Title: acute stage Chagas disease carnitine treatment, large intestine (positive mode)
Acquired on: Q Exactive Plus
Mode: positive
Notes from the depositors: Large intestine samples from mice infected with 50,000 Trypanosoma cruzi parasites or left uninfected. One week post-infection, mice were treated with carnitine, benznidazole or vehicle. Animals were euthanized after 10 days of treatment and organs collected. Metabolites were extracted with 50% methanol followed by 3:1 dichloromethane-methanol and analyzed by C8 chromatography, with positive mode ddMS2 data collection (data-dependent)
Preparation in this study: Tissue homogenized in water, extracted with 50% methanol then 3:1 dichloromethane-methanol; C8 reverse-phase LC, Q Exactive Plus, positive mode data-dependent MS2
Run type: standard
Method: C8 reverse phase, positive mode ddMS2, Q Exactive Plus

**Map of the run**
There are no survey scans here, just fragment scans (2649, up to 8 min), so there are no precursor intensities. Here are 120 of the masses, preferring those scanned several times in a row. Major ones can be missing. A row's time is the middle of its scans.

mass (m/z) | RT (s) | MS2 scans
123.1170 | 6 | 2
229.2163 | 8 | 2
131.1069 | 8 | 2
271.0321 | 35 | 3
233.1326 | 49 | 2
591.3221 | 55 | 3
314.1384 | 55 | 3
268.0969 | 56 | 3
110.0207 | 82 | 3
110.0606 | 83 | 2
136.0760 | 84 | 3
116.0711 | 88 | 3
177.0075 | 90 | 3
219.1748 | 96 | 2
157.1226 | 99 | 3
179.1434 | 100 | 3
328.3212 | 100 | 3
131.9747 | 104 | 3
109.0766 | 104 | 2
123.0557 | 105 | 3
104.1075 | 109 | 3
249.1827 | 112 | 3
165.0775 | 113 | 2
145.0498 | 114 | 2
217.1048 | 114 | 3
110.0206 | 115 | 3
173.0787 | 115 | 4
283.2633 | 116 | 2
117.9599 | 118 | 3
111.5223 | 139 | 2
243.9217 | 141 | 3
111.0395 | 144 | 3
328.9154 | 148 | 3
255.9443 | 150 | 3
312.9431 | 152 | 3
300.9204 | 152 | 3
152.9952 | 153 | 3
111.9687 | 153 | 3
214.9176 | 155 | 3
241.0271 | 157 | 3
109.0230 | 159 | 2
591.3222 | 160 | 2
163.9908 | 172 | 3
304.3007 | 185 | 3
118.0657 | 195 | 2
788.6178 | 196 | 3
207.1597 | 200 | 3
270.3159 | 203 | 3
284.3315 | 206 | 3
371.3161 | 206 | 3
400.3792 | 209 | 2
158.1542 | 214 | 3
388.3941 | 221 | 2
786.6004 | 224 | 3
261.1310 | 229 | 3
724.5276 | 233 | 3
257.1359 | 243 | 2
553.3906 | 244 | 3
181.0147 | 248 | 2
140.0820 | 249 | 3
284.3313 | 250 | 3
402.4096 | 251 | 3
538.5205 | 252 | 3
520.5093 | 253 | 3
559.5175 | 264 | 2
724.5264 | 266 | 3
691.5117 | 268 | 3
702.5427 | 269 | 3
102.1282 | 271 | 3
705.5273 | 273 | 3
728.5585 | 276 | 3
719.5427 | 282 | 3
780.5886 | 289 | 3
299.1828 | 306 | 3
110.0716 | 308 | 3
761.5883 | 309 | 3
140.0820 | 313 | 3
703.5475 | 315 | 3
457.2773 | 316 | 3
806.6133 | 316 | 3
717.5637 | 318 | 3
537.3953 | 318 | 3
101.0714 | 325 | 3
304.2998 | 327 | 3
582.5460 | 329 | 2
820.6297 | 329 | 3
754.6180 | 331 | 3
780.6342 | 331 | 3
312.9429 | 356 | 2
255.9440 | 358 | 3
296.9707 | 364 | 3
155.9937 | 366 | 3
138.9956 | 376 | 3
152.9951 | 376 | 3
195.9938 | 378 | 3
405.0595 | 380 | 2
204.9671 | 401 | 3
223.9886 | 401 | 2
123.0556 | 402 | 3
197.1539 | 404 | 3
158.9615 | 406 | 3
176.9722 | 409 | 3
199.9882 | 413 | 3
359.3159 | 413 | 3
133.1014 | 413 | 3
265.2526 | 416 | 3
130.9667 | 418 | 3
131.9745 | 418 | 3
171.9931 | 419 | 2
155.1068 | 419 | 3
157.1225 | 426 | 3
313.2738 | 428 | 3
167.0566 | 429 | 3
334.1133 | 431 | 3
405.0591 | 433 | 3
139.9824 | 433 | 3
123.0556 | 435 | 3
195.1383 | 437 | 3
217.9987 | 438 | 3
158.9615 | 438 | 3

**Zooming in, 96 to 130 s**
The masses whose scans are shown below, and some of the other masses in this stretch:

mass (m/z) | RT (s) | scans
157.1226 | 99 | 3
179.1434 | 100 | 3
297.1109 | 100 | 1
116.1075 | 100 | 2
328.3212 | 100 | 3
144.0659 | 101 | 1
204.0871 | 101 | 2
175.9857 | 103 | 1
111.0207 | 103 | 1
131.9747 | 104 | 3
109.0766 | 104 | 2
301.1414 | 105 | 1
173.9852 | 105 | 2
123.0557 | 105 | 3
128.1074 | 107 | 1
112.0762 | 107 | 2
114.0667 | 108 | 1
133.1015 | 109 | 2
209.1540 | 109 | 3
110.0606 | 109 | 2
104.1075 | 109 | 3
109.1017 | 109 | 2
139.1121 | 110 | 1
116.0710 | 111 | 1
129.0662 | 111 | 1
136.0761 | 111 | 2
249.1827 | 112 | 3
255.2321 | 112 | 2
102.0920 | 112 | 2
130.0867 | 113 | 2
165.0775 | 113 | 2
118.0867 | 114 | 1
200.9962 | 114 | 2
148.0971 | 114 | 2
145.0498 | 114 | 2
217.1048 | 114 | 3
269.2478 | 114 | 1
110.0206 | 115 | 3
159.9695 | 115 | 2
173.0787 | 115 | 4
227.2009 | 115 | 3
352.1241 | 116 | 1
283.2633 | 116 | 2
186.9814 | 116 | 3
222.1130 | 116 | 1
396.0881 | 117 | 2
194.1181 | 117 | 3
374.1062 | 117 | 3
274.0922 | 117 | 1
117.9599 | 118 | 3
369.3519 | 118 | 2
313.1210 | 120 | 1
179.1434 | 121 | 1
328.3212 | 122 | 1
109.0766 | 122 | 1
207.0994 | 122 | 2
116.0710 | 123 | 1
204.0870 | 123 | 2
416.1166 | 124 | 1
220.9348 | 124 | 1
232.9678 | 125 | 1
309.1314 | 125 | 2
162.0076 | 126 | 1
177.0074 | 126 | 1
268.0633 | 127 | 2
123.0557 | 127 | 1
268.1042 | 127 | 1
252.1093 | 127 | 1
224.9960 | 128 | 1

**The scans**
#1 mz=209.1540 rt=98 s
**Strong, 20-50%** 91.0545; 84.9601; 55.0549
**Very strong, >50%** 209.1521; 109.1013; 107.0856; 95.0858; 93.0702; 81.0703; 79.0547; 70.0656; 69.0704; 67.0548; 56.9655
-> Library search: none. No confident formula. Small ions: 109.1013 C8H13+, 107.0856 C8H11+, 95.0858 C7H11+, 93.0702 C7H9+, 91.0545 C7H7+, 81.0703 C6H9+, 79.0547 C6H7+, 69.0704 C5H9+, 67.0548 C5H7+, 55.0549 C4H7+. Often a marker: 91.0545 (benzyl or tropylium); isomers are possible.

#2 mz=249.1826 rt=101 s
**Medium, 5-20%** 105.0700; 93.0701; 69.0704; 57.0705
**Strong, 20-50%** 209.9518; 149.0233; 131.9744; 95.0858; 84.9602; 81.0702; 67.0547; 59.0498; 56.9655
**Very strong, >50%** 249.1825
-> C14H26NaO2+; most likely C14H26O2 as [M+Na]+. No structure assigned. Estimated probability 0.89. Likely class: Fatty Acyls. Another ion of the same compound would help confirm this.
Annotated peaks: 249.1825: C14H26NaO2+ (precursor); 105.0700: C8H9+; 95.0858: C7H11+; 93.0701: C7H9+; 81.0702: C6H9+; 69.0704: C5H9+; 67.0547: C5H7+; 59.0498: C3H7O+; 57.0705: C4H9+

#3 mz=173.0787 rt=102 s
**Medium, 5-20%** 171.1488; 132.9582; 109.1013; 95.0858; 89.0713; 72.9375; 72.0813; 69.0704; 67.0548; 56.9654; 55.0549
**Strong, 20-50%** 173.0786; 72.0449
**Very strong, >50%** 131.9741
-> Ion formula probably C6H14NaO4+. The call may need more than this one scan. Some main peaks are unassigned, so the spectrum may be mixed.

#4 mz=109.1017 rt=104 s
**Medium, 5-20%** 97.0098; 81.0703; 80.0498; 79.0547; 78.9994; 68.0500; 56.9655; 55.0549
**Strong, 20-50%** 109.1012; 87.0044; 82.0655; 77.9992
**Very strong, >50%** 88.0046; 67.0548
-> Ion formula C8H13+; adduct and structure open. May be an in-source fragment.

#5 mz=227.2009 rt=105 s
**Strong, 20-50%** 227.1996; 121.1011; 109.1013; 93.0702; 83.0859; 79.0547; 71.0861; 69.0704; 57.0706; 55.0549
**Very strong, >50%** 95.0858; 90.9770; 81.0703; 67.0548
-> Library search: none. No confident formula. Small ions: 109.1013 C8H13+, 95.0858 C7H11+, 83.0859 C6H11+, 81.0703 C6H9+, 71.0861 C5H11+, 69.0704 C5H9+, 67.0548 C5H7+, 57.0706 C4H9+, 55.0549 C4H7+.

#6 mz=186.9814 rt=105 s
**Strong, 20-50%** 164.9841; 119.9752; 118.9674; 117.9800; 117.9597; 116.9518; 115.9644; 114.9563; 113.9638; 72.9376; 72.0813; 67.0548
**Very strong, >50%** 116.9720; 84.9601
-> Reads as inorganic or metal-containing ion. Estimated probability 0.80.

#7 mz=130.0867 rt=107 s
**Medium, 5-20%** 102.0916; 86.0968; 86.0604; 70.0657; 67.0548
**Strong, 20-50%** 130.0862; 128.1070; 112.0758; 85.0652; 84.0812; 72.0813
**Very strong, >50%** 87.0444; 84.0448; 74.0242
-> C6H12NO2+; most likely C6H11NO2 as [M+H]+. No structure assigned. Estimated probability 0.71.
Annotated peaks: 130.0862: C6H12NO2+ (precursor); 112.0758: C6H10NO+; 102.0916: C5H12NO+; 87.0444: C4H7O2+; 86.0968: C5H12N+; 86.0604: C4H8NO+; 85.0652: C5H9O+; 84.0812: C5H10N+; 84.0448: C4H6NO+; 74.0242: C2H4NO2+; 72.0813: C4H10N+; 70.0657: C4H8N+; 67.0548: C5H7+

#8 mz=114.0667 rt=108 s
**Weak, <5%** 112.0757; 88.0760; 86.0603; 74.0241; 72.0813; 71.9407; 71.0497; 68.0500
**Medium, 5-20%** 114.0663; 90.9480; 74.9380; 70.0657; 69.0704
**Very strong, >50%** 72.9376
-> Ion formula probably C4H8N3O+. Some main peaks are unassigned, so the spectrum may be mixed.

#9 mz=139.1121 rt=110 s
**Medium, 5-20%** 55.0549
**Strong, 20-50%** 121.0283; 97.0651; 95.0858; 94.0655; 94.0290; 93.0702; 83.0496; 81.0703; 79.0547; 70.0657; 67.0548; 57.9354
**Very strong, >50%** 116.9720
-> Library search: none. No confident formula. Precursor loses C3H6 to 97.0651, C2H6O to 93.0702, C4H8 to 83.0496. Small ions: 97.0651 C6H9O+, 95.0858 C7H11+, 94.0655 C6H8N+, 93.0702 C7H9+, 83.0496 C5H7O+, 81.0703 C6H9+, 79.0547 C6H7+, 70.0657 C4H8N+, 67.0548 C5H7+, 55.0549 C4H7+. Often a marker: 70.0657 (proline immonium); isomers are possible.

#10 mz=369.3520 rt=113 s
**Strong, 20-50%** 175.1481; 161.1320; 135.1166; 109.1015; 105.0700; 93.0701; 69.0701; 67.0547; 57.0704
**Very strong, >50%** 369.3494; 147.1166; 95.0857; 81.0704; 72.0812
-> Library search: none. No confident formula. Small ions: 161.1320 C12H17+, 147.1166 C11H15+, 135.1166 C10H15+, 109.1015 C8H13+, 105.0700 C8H9+, 95.0857 C7H11+, 93.0701 C7H9+, 81.0704 C6H9+, 72.0812 C4H10N+, 69.0701 C5H9+, 67.0547 C5H7+, 57.0704 C4H9+.

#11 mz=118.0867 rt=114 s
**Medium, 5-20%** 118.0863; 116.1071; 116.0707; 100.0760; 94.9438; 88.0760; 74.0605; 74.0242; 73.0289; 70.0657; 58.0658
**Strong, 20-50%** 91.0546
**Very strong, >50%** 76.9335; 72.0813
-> Ion formula C5H12NO2+; adduct and structure open. Estimated probability 0.96.
Annotated peaks: 118.0863: C5H12NO2+ (precursor); 100.0760: C5H10NO+; 88.0760: C4H10NO+; 74.0605: C3H8NO+; 74.0242: C2H4NO2+; 73.0289: C3H5O2+; 72.0813: C4H10N+; 70.0657: C4H8N+; 58.0658: C3H8N+

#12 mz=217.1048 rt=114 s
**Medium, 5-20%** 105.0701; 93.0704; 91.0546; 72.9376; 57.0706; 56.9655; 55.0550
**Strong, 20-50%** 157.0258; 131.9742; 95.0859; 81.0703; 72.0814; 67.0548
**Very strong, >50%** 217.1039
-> Ion formula probably C8H18NaO5+. The call may need more than this one scan.

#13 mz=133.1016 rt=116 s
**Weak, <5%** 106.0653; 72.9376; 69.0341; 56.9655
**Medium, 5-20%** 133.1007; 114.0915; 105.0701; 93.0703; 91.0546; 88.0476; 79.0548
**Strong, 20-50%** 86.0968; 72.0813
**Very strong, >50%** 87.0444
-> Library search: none. No confident formula. Precursor loses C2H4 to 105.0701, C3H6 to 91.0546. Small ions: 105.0701 C8H9+, 93.0703 C7H9+, 91.0546 C7H7+, 79.0548 C6H7+.

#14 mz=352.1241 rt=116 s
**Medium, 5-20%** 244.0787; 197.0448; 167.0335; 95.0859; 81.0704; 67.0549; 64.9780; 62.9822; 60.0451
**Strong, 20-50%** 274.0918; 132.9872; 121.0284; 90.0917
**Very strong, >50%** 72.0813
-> Ion formula C13H22NO10+; adduct and structure open. Estimated probability 1.00.
Annotated peaks: 274.0918: C11H16NO7+; 167.0335: C8H7O4+; 121.0284: C7H5O2+; 95.0859: C7H11+; 90.0917: C4H12NO+; 81.0704: C6H9+; 72.0813: C4H10N+; 67.0549: C5H7+; 60.0451: C2H6NO+

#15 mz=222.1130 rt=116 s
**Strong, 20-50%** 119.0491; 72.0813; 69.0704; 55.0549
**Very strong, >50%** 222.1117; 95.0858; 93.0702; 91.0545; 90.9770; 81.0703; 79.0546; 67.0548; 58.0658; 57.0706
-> Ion formula probably C12H16NO3+. Another ion of the same compound would help confirm this. Estimated probability 0.85.
Annotated peaks: 222.1117: C12H16NO3+ (precursor); 119.0491: C8H7O+; 95.0858: C7H11+; 93.0702: C7H9+; 91.0545: C7H7+; 81.0703: C6H9+; 79.0546: C6H7+; 72.0813: C4H10N+; 69.0704: C5H9+; 67.0548: C5H7+; 58.0658: C3H8N+; 57.0706: C4H9+; 55.0549: C4H7+

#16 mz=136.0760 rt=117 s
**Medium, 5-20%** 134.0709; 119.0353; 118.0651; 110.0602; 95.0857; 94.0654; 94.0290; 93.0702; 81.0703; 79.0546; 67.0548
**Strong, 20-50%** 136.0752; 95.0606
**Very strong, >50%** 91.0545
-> Ion formula C8H10NO+; adduct and structure open. Estimated probability 0.98.
Annotated peaks: 136.0752: C8H10NO+ (precursor); 118.0651: C8H8N+; 110.0602: C6H8NO+; 94.0654: C6H8N+; 94.0290: C5H4NO+; 93.0702: C7H9+; 91.0545: C7H7+; 81.0703: C6H9+; 79.0546: C6H7+; 67.0548: C5H7+

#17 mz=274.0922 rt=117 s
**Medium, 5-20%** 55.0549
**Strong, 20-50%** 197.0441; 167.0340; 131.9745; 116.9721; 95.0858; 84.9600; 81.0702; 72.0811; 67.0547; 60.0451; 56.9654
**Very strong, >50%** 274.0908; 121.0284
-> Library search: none. No confident formula. Small ions: 81.0702 C6H9+, 72.0811 C4H10N+, 67.0547 C5H7+, 60.0451 C2H6NO+, 55.0549 C4H7+.

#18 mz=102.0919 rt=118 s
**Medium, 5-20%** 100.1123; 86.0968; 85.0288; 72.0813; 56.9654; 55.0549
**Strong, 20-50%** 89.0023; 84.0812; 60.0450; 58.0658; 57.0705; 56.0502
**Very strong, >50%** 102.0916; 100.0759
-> Ion formula C5H12NO+; adduct and structure open.

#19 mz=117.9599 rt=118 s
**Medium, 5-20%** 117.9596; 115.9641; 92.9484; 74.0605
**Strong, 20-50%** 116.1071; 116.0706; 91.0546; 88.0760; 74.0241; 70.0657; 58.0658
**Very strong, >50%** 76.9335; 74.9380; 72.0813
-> Reads as inorganic or metal-containing ion. This scan alone may not settle the call. Estimated probability 0.78.

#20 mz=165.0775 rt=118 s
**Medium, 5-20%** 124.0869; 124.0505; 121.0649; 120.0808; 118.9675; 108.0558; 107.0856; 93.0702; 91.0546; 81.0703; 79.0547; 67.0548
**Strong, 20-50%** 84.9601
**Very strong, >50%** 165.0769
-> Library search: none. No confident formula. Small ions: 124.0505 C5H6N3O+, 121.0649 C8H9O+, 120.0808 C8H10N+, 108.0558 C5H6N3+, 107.0856 C8H11+, 93.0702 C7H9+, 91.0546 C7H7+. Often a marker: 120.0808 (phenylalanine immonium); isomers are possible.

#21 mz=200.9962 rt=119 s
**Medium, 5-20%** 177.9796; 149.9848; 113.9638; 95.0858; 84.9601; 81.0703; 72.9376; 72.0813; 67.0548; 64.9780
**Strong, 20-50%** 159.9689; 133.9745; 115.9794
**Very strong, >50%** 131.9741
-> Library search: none. No confident formula.

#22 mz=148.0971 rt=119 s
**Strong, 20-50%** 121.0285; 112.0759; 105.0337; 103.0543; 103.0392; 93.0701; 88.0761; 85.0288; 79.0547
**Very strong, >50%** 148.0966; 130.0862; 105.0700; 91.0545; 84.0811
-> Ion formula C6H14NO3+; adduct and structure open.

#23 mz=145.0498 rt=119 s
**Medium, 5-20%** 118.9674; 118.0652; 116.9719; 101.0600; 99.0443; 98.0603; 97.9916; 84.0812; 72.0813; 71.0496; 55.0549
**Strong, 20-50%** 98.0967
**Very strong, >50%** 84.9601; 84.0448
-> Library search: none. No confident formula. Precursor loses CH2O2 to 99.0443. Small ions: 101.0600 C5H9O2+, 99.0443 C5H7O2+, 84.0448 C4H6NO+, 71.0496 C4H7O+, 55.0549 C4H7+. Often a marker: 84.0448 (glutamate or glutamine fragment); isomers are possible.

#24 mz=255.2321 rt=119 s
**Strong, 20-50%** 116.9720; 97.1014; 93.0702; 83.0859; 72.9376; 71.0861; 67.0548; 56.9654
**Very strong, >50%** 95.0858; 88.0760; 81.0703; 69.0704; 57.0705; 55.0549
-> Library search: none. No confident formula. Small ions: 97.1014 C7H13+, 95.0858 C7H11+, 83.0859 C6H11+, 81.0703 C6H9+, 71.0861 C5H11+, 69.0704 C5H9+, 67.0548 C5H7+, 57.0705 C4H9+, 55.0549 C4H7+.

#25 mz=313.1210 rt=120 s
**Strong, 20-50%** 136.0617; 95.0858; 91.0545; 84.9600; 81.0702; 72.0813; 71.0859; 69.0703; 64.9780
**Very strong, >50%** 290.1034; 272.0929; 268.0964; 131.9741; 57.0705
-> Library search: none. No confident formula. Small ions: 95.0858 C7H11+, 91.0545 C7H7+, 81.0702 C6H9+, 72.0813 C4H10N+, 71.0859 C5H11+, 69.0703 C5H9+, 57.0705 C4H9+. Often a marker: 91.0545 (benzyl or tropylium); isomers are possible.

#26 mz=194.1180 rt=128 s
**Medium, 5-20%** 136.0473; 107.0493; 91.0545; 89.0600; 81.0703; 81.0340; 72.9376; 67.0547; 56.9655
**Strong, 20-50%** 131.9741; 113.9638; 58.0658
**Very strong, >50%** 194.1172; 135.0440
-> C11H16NO2+; most likely C11H15NO2 as [M+H]+. No structure assigned. Estimated probability 0.80.
Annotated peaks: 194.1172: C11H16NO2+ (precursor); 135.0440: C8H7O2+; 107.0493: C7H7O+; 91.0545: C7H7+; 81.0703: C6H9+; 81.0340: C5H5O+; 67.0547: C5H7+; 58.0658: C3H8N+

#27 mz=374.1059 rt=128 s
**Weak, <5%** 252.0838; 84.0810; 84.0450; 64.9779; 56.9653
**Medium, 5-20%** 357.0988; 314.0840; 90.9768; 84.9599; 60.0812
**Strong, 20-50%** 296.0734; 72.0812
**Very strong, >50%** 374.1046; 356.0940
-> C13H21NNaO10+; most likely C13H21NO10 as [M+Na]+. No structure assigned.

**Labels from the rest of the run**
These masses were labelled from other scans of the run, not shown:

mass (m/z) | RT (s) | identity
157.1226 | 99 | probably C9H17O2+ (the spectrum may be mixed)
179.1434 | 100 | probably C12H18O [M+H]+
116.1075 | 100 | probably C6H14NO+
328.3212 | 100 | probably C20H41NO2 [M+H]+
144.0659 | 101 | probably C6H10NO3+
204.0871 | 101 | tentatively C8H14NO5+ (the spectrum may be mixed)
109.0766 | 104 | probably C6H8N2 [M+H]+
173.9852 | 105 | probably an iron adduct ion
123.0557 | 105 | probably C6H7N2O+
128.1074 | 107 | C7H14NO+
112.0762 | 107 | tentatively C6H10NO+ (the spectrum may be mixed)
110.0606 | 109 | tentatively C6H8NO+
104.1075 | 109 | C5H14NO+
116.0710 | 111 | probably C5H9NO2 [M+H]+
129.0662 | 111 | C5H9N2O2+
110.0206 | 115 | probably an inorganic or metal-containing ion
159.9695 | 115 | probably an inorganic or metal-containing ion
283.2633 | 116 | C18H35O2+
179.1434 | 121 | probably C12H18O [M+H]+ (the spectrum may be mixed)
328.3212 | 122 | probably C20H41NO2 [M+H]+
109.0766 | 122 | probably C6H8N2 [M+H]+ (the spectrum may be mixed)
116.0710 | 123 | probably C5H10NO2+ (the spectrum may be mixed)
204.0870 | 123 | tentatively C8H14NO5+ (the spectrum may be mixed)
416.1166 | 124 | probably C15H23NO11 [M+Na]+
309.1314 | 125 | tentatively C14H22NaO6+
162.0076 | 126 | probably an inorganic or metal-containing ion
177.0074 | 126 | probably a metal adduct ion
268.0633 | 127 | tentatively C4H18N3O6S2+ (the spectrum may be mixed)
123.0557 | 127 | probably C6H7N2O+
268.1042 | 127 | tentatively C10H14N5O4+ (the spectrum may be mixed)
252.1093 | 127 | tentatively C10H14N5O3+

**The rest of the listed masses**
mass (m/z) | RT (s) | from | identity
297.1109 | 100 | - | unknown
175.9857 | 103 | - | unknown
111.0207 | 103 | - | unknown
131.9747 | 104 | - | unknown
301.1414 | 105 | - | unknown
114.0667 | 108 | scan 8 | tentatively C4H8N3O+ (the spectrum may be mixed)
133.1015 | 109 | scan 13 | unknown
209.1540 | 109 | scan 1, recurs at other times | unknown (perhaps background, or a peak's tail)
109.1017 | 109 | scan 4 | probably C8H13+
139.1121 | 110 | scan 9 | unknown
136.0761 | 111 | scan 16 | C8H10NO+
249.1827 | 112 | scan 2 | probably C14H26O2 [M+Na]+
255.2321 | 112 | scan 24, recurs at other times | unknown (perhaps background, or a peak's tail)
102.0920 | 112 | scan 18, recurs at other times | probably C5H12NO+ (perhaps background, or a peak's tail)
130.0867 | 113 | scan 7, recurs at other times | probably C6H11NO2 [M+H]+ (perhaps background, or a peak's tail)
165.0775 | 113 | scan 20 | unknown
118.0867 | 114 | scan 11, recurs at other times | C5H12NO2+ (perhaps background, or a peak's tail)
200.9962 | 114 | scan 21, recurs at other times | unknown (perhaps background, or a peak's tail)
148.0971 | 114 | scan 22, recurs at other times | probably C6H14NO3+ (perhaps background, or a peak's tail)
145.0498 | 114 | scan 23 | unknown
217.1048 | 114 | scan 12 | tentatively C8H18NaO5+
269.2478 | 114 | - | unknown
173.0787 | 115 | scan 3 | tentatively C6H14NaO4+ (the spectrum may be mixed)
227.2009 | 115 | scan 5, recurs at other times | unknown (perhaps background, or a peak's tail)
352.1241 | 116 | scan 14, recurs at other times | C13H22NO10+ (perhaps background, or a peak's tail)
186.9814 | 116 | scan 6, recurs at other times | probably an inorganic or metal-containing ion (perhaps background, or a peak's tail)
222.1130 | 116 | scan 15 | tentatively C12H16NO3+
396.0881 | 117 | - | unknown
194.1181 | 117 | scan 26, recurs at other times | probably C11H15NO2 [M+H]+ (perhaps background, or a peak's tail)
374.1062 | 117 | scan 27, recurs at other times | probably C13H21NO10 [M+Na]+ (perhaps background, or a peak's tail)
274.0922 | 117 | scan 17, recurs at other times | unknown (perhaps background, or a peak's tail)
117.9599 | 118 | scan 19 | probably an inorganic or metal-containing ion
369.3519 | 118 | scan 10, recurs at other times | unknown (perhaps background, or a peak's tail)
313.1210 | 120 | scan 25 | unknown
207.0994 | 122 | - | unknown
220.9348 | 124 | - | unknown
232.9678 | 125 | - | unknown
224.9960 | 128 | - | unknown